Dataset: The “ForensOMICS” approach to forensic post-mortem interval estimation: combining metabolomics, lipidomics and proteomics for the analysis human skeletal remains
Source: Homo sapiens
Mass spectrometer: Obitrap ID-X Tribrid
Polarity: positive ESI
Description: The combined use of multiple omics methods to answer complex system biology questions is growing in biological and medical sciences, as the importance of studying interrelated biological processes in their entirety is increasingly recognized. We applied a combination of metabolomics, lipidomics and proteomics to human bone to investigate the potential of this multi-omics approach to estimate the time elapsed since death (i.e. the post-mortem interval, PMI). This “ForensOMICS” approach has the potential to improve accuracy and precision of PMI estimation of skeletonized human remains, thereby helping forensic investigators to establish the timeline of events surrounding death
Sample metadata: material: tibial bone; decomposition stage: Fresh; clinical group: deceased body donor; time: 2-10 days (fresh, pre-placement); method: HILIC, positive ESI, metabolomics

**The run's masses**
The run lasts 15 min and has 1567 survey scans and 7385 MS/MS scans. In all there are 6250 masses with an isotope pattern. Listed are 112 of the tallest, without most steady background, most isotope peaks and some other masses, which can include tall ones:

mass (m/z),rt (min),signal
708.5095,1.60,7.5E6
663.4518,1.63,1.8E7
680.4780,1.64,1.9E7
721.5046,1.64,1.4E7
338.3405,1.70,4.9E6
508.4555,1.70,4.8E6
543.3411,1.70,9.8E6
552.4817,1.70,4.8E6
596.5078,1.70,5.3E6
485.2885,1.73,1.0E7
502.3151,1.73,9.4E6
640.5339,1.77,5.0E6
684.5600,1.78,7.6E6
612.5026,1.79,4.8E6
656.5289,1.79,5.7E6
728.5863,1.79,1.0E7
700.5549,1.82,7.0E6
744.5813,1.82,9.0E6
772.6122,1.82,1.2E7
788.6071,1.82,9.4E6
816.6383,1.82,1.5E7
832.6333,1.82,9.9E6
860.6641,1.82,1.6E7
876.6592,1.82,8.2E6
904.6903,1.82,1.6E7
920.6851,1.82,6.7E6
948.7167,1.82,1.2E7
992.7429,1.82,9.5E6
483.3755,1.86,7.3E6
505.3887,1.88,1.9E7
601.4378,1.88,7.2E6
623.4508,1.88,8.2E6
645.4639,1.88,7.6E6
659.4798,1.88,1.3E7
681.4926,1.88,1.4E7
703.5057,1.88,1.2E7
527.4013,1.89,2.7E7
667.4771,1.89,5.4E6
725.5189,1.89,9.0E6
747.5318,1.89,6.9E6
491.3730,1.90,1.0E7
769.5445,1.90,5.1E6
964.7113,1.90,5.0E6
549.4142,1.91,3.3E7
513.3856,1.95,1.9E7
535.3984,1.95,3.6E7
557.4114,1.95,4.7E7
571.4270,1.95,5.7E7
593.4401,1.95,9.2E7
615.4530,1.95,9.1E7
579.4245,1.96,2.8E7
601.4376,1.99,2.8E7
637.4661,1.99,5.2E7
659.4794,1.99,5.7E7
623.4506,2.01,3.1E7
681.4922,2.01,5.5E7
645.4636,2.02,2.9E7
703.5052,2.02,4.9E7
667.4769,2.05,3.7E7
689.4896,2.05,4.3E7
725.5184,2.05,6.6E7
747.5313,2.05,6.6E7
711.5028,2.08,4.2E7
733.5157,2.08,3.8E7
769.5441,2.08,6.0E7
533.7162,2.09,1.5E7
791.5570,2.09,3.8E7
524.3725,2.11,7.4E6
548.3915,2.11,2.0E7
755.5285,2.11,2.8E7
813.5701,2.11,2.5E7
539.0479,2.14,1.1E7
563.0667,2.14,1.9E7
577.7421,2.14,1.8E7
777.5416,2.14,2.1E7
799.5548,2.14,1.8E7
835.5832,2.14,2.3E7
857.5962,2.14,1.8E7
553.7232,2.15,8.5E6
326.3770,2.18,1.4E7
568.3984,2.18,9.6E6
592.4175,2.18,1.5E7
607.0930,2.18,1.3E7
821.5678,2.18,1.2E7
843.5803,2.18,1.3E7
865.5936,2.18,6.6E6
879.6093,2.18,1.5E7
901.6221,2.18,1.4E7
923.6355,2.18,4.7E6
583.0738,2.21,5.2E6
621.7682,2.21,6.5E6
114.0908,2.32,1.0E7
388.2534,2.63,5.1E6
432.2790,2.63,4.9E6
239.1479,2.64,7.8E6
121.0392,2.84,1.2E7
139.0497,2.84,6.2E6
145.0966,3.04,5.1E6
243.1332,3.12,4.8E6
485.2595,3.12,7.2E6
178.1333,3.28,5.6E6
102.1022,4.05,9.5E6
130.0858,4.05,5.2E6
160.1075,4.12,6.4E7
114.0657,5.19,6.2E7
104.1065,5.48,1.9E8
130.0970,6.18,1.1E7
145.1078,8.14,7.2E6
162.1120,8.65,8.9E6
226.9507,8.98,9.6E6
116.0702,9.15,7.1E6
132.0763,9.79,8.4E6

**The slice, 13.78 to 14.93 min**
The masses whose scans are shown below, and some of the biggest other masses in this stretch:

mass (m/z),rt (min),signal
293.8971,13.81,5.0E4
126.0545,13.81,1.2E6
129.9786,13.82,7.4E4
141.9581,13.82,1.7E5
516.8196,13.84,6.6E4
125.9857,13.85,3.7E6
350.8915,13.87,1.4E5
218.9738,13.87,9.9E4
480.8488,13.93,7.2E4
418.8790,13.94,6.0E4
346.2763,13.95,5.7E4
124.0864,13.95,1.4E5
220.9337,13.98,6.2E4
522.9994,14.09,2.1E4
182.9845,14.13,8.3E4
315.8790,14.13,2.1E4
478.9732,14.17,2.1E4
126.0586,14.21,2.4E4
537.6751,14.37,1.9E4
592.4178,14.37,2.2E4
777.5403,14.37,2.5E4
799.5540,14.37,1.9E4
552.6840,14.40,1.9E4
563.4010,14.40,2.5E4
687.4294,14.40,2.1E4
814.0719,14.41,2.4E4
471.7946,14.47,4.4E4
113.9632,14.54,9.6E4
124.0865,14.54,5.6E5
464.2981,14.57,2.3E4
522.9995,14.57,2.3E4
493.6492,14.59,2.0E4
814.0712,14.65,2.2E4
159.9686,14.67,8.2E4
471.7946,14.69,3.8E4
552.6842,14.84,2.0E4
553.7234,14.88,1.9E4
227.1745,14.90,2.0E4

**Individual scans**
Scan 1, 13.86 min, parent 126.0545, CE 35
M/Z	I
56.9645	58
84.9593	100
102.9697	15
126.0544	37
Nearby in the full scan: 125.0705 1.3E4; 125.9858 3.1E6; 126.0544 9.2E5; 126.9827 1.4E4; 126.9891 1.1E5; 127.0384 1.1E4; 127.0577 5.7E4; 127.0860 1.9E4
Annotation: The ion is C6H8NO2+. Much of the strong signal is not assigned to this ion. The spectrum may be mixed.

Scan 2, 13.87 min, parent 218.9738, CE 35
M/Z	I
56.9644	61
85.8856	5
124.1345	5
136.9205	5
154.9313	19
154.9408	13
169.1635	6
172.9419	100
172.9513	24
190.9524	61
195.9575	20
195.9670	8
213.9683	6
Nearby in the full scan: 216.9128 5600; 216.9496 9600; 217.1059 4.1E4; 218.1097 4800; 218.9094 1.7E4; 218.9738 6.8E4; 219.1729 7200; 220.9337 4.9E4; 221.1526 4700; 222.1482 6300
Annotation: Reads as inorganic or metal-containing ion.

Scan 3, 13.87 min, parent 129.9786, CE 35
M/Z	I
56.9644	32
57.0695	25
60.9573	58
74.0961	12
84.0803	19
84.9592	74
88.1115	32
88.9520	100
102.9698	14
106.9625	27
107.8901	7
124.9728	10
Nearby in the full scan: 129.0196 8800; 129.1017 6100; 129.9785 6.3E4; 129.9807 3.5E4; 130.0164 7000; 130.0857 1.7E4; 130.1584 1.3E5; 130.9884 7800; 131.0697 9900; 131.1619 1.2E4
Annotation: Reads as inorganic or metal-containing ion. The spectrum may be mixed.

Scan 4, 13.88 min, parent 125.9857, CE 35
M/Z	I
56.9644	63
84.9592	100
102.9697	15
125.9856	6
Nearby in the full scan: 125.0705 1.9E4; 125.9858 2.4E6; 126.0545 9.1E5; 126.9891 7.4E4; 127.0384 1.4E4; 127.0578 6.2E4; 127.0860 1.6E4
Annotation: Probably not a sample metabolite as such: calcium adduct ion, CaC3H4NO2+.

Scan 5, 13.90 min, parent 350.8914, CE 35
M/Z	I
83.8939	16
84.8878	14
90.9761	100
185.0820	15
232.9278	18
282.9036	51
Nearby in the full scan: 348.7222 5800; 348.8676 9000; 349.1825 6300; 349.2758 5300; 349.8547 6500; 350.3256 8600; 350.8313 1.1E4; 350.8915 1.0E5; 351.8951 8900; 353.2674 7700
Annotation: Reads as inorganic or metal-containing ion.

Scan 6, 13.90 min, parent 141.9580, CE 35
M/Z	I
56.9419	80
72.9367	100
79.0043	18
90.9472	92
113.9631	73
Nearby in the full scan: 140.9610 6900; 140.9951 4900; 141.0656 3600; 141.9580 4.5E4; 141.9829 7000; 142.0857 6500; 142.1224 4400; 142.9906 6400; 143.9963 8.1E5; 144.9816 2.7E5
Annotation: Reads as inorganic or metal-containing ion.

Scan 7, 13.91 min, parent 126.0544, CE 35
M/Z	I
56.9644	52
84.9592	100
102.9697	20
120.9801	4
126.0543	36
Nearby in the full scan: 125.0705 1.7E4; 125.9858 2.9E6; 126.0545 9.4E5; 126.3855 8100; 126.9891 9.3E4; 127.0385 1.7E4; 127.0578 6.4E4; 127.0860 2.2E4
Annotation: The ion is C6H8NO2+. This scan alone may not settle the call. Much of the strong signal is not assigned to this ion. The spectrum may be mixed.

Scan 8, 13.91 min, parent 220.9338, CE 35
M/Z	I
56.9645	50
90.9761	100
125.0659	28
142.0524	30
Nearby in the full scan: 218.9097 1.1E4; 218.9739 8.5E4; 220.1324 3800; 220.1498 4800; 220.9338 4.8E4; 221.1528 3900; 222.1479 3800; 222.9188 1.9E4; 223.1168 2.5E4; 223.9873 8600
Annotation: Reads as inorganic or metal-containing ion.

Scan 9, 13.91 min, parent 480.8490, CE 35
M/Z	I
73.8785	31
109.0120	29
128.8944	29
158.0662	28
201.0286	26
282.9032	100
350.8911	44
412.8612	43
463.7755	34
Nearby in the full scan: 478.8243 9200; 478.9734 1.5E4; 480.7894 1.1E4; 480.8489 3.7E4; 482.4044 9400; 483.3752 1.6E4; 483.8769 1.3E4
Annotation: Reads as inorganic or metal-containing ion.

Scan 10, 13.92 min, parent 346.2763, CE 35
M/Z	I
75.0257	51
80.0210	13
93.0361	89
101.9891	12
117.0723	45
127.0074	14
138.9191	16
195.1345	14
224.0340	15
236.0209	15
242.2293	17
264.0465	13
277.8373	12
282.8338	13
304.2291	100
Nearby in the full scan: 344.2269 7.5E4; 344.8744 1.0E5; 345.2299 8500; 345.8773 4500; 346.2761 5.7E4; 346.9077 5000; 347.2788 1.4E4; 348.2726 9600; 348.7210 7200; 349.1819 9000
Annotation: Neutral losses: C3H6 to 304.2291. Formula candidates: C19H40NO2S+, score 0.24. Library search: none.

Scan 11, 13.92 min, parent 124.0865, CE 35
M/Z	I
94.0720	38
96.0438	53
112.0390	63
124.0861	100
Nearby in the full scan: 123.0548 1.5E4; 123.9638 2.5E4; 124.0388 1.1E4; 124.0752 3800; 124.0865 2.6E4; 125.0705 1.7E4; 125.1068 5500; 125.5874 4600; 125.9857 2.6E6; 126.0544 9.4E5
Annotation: The ion is C6H10N3+. This scan alone may not settle the call. The spectrum may be mixed.

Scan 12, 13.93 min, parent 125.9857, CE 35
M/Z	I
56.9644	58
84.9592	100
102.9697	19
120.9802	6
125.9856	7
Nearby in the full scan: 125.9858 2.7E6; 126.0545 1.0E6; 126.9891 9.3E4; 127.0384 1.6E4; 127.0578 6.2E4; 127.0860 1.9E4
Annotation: Probably not a sample metabolite as such: calcium adduct ion, CaC3H4NO2+.

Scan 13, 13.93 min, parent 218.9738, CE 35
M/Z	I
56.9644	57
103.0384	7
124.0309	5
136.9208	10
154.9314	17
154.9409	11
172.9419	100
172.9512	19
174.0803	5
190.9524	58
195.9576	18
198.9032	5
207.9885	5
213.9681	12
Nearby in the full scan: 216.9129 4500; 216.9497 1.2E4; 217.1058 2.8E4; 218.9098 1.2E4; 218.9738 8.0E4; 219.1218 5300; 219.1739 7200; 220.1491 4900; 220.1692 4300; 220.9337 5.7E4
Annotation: Reads as inorganic or metal-containing ion.

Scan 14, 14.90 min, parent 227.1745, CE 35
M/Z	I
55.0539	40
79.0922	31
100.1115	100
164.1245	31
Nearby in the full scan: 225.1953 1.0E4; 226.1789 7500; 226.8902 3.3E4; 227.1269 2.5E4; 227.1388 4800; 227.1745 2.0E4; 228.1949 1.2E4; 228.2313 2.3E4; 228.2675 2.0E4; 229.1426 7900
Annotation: The ion is C12H23N2O2+.
Annotated peaks: 100.1115: C6H14N+ | 55.0539: C4H7+

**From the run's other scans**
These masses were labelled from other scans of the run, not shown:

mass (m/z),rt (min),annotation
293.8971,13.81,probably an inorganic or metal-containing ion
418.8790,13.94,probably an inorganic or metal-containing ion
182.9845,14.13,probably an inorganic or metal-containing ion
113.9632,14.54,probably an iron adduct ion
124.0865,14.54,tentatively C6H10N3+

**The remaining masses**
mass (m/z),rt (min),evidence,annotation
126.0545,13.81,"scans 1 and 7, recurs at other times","probably C6H8NO2+ (the spectrum may be mixed) (perhaps background, or a peak's tail)"
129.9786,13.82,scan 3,probably an inorganic or metal-containing ion
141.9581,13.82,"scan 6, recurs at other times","probably an inorganic or metal-containing ion (perhaps background, or a peak's tail)"
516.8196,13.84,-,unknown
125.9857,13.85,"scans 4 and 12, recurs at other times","probably a calcium adduct ion (perhaps background, or a peak's tail)"
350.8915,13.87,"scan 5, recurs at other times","probably an inorganic or metal-containing ion (perhaps background, or a peak's tail)"
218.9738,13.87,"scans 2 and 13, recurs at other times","probably an inorganic or metal-containing ion (perhaps background, or a peak's tail)"
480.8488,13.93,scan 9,probably an inorganic or metal-containing ion
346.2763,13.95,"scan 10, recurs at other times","unknown (perhaps background, or a peak's tail)"
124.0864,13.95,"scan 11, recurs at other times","probably C6H10N3+ (the spectrum may be mixed) (perhaps background, or a peak's tail)"
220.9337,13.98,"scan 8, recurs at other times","probably an inorganic or metal-containing ion (perhaps background, or a peak's tail)"
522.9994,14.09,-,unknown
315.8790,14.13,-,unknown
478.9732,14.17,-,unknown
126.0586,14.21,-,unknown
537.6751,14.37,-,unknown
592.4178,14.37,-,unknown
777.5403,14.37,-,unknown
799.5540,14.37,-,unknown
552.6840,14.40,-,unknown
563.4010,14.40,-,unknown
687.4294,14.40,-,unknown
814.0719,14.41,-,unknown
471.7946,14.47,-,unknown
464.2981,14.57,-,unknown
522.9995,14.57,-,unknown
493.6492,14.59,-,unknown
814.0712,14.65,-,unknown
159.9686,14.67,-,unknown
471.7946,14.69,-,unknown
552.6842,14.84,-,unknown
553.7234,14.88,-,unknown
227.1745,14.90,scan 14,C12H23N2O2+